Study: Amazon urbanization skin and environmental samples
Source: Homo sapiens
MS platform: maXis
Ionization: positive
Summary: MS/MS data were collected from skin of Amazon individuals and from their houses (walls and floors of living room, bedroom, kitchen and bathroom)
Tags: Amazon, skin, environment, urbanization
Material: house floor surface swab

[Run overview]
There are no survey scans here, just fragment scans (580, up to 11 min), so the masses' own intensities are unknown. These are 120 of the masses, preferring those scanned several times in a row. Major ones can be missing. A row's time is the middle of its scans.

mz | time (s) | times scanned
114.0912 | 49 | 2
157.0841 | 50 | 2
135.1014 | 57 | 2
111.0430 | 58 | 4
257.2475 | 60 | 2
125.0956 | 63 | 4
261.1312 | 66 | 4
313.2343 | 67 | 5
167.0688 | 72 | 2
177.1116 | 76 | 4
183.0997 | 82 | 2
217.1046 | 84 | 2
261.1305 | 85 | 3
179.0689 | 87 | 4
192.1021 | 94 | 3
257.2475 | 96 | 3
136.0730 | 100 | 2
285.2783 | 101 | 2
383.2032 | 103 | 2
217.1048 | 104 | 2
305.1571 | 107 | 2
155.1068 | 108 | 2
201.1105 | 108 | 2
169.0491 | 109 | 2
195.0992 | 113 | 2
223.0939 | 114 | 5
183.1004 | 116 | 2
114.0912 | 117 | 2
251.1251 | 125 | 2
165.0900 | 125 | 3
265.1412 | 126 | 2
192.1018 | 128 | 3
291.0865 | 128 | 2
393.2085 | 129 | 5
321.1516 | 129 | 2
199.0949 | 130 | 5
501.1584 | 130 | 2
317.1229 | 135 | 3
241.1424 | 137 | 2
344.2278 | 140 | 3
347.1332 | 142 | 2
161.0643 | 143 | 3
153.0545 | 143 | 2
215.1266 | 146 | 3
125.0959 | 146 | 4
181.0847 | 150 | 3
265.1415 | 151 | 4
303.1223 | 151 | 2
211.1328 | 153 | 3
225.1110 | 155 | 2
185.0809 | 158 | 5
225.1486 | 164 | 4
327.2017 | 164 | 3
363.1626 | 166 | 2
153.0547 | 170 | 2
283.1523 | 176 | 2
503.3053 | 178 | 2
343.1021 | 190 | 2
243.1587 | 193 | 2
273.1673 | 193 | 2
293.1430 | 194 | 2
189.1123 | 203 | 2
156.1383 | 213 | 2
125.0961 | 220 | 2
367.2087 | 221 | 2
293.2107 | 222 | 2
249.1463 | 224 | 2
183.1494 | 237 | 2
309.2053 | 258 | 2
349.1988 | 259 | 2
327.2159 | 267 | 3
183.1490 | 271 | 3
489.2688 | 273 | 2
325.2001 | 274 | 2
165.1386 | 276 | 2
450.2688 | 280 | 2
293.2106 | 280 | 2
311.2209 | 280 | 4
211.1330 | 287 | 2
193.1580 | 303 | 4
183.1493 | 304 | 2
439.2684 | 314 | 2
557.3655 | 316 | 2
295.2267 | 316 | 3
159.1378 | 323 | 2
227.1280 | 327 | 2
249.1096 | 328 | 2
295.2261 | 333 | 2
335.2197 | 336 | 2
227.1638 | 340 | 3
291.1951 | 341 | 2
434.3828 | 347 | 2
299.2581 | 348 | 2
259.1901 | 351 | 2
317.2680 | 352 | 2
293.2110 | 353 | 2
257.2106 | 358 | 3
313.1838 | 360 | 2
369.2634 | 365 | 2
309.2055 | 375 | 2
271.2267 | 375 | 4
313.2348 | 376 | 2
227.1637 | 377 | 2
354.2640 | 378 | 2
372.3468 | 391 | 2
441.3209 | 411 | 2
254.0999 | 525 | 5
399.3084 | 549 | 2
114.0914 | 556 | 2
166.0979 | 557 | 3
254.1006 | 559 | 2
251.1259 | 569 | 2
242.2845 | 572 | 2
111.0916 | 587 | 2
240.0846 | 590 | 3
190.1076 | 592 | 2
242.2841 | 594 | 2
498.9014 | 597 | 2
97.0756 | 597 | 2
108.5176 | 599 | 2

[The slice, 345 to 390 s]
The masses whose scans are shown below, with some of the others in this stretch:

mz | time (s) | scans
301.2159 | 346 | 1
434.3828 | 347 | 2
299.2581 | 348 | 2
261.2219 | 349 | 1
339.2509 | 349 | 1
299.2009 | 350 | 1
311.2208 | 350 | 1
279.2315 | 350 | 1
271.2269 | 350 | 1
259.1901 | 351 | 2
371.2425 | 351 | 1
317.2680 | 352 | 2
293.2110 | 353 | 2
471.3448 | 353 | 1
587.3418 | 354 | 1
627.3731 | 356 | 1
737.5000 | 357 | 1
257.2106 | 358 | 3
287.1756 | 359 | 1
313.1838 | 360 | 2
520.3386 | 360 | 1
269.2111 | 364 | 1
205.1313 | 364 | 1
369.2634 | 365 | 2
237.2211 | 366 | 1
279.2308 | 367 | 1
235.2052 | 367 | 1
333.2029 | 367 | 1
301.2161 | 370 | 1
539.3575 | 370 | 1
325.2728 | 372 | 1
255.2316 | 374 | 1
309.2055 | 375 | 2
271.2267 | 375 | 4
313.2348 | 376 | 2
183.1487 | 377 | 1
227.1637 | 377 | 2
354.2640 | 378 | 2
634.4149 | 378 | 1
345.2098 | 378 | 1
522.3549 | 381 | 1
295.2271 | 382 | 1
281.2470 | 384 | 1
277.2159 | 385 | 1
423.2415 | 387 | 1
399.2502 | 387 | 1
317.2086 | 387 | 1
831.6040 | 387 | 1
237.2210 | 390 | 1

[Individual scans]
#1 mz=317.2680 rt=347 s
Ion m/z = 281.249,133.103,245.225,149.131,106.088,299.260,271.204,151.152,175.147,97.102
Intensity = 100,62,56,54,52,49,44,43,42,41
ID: Ion C18H37O4+, likely [M+H]+ of C18H36O4; structure open.

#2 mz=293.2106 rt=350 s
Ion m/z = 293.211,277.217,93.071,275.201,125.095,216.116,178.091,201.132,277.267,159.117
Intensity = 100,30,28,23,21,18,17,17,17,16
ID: Composition C18H29O3+; not identified further. Some main peaks are unassigned, so the spectrum may be mixed.

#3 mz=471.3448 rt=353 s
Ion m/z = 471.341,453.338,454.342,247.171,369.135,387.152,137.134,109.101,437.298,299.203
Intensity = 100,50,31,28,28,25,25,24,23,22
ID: Formula candidates: C30H47O4+, score 0.70. Assuming C30H47O4+: fragments: 453.338 C30H45O3+, 247.171 C16H23O2+, 109.101 C8H13+.

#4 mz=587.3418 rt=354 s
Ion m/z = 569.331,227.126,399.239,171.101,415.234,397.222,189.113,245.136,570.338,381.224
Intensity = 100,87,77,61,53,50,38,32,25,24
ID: Best ion formula, uncertain: C30H51O11+.
Annotated peaks: 570.338: C30H50O10+•; 569.331: C30H49O10+ (loss of H2O); 415.234: C21H35O8+; 399.239: C21H35O7+; 397.222: C21H33O7+; 227.126: C12H19O4+; 189.113: C9H17O4+; 171.101: C9H15O3+

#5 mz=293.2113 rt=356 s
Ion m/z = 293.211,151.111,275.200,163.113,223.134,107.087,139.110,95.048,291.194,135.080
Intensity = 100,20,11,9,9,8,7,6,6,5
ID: Composition C18H29O3+; not identified further. A better scan would help confirm this.

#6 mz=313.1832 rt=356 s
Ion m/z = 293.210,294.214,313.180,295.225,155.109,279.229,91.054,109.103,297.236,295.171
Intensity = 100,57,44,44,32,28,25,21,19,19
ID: Neutral losses: H2O to 295.171. By mass alone: 91.054 C7H7+. Often a marker: 91.054 (benzyl or tropylium); isomers are possible.

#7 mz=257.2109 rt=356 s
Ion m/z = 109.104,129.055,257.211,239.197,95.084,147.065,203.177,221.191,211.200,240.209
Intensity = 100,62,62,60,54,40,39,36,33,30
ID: Best ion formula, uncertain: C15H29O3+.

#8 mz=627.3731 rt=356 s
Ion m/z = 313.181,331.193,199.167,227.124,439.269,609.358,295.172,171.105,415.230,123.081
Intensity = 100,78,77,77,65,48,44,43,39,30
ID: By mass alone: 123.081 C8H11O+.

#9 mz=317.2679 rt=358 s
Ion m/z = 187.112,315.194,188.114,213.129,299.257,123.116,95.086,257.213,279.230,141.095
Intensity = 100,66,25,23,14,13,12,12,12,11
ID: Best ion formula, uncertain: C18H37O4+. A better scan would help confirm this. Some main peaks are unassigned, so the spectrum may be mixed.

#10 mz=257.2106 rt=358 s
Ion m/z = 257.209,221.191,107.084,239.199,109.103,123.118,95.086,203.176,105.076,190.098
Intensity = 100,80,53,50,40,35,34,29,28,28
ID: Composition C15H29O3+; not identified further.

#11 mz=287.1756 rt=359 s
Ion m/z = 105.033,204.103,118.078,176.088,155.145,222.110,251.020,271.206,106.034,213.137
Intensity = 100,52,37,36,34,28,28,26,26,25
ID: Ion C17H23N2O2+, likely [M+H]+ of C17H22N2O2; structure open. Some main peaks are unassigned, so the spectrum may be mixed.

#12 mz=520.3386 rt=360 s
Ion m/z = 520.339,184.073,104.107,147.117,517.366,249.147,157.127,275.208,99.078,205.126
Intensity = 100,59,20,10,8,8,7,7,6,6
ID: LPC 18:2, C26H50NO7P, [M+H]+; lysophosphatidylcholine by its class-specific fragments.
Annotated peaks: 520.339: C26H51NO7P+ (precursor); 249.147: C15H21O3+; 184.073: C5H15NO4P+; 147.117: C11H15+; 104.107: C5H14NO+

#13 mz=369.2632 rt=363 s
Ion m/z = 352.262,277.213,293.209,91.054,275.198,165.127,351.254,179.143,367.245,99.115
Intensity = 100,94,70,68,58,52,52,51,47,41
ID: Composition C21H37O5+; not identified further. A better scan would help confirm this. Some main peaks are unassigned, so the spectrum may be mixed.

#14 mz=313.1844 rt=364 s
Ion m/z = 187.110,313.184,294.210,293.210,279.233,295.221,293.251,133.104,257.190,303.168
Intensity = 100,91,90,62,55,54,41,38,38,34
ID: No annotation.

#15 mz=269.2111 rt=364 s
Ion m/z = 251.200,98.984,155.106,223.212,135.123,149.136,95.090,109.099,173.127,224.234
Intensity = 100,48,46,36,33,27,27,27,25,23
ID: Composition C16H29O3+; not identified further. Some main peaks are unassigned, so the spectrum may be mixed.

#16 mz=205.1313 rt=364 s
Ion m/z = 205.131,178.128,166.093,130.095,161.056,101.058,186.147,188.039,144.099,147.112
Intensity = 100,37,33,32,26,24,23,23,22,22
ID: No annotation.

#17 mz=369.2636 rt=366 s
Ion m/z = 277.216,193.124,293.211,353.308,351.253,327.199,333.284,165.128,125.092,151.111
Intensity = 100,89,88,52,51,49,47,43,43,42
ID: Composition C21H37O5+; not identified further.

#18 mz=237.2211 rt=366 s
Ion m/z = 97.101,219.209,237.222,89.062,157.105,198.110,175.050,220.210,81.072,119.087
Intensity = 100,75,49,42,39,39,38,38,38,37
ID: Composition C16H29O+; not identified further. Some main peaks are unassigned, so the spectrum may be mixed.

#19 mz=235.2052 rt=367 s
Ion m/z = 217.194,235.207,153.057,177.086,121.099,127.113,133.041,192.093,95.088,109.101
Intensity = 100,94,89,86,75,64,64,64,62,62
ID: Composition C16H27O+; not identified further. Some main peaks are unassigned, so the spectrum may be mixed.

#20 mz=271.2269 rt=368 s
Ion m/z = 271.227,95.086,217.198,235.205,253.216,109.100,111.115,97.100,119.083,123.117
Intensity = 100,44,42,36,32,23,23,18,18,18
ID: Composition C16H31O3+; not identified further.

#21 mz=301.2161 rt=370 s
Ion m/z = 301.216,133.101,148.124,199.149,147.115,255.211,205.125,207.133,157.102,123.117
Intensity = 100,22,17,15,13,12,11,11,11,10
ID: Composition C20H29O2+; not identified further.

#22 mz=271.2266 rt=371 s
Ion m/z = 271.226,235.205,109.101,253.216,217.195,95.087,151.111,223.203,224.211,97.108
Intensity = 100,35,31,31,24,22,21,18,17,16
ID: Composition C16H31O3+; not identified further.

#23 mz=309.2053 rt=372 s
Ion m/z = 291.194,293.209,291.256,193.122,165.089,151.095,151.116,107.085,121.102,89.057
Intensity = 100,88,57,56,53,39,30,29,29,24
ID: Best ion formula, uncertain: C18H29O4+. Some main peaks are unassigned, so the spectrum may be mixed.

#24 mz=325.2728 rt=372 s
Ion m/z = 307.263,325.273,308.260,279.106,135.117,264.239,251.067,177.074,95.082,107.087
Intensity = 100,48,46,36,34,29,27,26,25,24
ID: Best ion formula, uncertain: C20H37O3+. Some main peaks are unassigned, so the spectrum may be mixed.

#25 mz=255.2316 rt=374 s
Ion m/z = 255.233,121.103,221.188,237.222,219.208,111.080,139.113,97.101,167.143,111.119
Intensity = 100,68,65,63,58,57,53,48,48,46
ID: Composition C16H31O2+; not identified further. Some main peaks are unassigned, so the spectrum may be mixed.

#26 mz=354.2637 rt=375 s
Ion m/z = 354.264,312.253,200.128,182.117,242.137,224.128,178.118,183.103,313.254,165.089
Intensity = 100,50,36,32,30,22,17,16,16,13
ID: Composition C20H36NO4+; not identified further.
Annotated peaks: 354.264: C20H36NO4+ (precursor); 312.253: C18H34NO3+ (loss of C2H2O); 224.128: C12H18NO3+; 200.128: C10H18NO3+; 183.103: C13H13N+•; 182.117: C10H16NO2+

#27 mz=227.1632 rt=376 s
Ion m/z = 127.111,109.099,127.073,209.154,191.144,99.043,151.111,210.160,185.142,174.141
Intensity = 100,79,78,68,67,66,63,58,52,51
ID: Best ion formula, uncertain: C13H23O3+. Some main peaks are unassigned, so the spectrum may be mixed.

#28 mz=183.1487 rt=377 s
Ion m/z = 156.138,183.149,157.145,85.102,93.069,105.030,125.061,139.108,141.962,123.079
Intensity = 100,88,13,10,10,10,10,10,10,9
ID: Best ion formula, uncertain: C10H19N2O+. This spectrum alone may not be enough to confirm it.
Annotated peaks: 183.149: C10H19N2O+ (precursor); 156.138: C9H18NO+ (loss of HCN); 93.069: C7H9+ (loss of C3H10N2O); 85.102: C6H13+ (loss of C4H6N2O)

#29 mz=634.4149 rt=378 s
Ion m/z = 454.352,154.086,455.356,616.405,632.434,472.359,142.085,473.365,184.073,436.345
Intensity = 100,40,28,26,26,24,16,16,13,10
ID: Neutral losses: H2O to 616.405, C6H10O5 to 472.359, C6H12O6 to 454.352.

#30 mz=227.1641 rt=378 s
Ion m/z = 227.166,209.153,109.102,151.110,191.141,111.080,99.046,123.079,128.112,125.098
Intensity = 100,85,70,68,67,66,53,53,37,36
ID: Neutral losses: H2O to 209.153. By mass alone: 109.102 C8H13+.

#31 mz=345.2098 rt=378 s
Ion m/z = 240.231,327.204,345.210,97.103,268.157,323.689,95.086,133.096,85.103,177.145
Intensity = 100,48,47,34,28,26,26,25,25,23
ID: By mass alone: 133.096 C5H13N2O2+, 95.086 C7H11+.

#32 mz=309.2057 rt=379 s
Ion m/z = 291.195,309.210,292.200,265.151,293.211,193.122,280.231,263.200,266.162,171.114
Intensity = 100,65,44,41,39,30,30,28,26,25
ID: Neutral losses: H2O to 291.195, CH2O2 to 263.200.

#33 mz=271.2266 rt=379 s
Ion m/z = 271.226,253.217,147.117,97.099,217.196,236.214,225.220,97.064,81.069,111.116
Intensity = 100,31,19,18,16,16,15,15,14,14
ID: Composition C16H31O3+; not identified further.

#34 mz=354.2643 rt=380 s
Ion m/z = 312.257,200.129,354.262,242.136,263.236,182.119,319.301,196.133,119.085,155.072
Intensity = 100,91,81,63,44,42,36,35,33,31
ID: Composition C20H36NO4+; not identified further. A better scan would help confirm this.

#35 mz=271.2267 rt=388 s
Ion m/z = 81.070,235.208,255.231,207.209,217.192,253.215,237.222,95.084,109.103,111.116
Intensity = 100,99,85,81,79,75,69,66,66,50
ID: Ion C16H31O3+, likely [M+H]+ of C16H30O3; structure open.

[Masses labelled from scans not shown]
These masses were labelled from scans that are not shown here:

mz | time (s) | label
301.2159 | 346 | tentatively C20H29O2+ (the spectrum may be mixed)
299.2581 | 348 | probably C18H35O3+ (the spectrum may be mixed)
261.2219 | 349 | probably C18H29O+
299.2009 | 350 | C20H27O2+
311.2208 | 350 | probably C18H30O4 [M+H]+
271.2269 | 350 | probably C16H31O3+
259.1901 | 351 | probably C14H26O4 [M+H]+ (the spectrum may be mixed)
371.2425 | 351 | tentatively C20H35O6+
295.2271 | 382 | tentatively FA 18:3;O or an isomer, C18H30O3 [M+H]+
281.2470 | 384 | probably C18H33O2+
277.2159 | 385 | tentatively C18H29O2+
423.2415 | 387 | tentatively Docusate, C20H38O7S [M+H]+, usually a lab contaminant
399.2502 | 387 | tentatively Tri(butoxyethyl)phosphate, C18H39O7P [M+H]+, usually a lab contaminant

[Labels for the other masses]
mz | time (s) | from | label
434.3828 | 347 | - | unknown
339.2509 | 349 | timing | probably [M+Na]+ of the molecule that gives 317.2680 (C18H36O4)
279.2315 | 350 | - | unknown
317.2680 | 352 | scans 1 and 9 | probably C18H36O4 [M+H]+
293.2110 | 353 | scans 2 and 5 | probably C18H29O3+ (the spectrum may be mixed)
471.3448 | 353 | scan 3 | unknown
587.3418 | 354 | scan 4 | tentatively C30H51O11+
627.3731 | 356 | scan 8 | unknown
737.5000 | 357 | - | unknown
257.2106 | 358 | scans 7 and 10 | tentatively C15H29O3+
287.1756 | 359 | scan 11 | probably C17H22N2O2 [M+H]+ (the spectrum may be mixed)
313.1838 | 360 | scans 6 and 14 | unknown
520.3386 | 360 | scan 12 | LPC 18:2, C26H50NO7P [M+H]+
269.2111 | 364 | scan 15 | probably C16H29O3+ (the spectrum may be mixed)
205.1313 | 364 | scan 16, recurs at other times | unknown (perhaps background, or a peak's tail)
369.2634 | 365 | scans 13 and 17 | probably C21H37O5+ (the spectrum may be mixed)
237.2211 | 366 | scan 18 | probably C16H29O+ (the spectrum may be mixed)
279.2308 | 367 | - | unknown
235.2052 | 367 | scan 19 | probably C16H27O+ (the spectrum may be mixed)
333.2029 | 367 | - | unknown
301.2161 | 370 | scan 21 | probably C20H29O2+
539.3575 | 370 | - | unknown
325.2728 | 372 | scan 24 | tentatively C20H37O3+ (the spectrum may be mixed)
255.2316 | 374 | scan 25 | probably C16H31O2+ (the spectrum may be mixed)
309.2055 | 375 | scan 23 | tentatively C18H29O4+ (the spectrum may be mixed)
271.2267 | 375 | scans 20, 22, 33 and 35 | probably C16H30O3 [M+H]+
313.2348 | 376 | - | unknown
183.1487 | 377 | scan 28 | tentatively C10H19N2O+
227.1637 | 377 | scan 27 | tentatively C13H23O3+ (the spectrum may be mixed)
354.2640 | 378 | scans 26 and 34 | C20H36NO4+
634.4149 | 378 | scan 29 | unknown
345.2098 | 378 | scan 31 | unknown
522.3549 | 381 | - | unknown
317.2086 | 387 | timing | probably [M+Na]+ of the molecule that gives 295.2271 (tentatively FA 18:3;O or an isomer)
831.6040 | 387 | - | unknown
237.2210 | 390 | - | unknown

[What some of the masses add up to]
- At 352 s, 2 masses probably come from one molecule, C18H36O4: 317.2680 [M+H]+ and 339.2509 [M+Na]+.
- At 382 s, 2 masses probably come from one molecule, tentatively FA 18:3;O or an isomer (C18H30O3): 295.2271 [M+H]+ and 317.2086 [M+Na]+.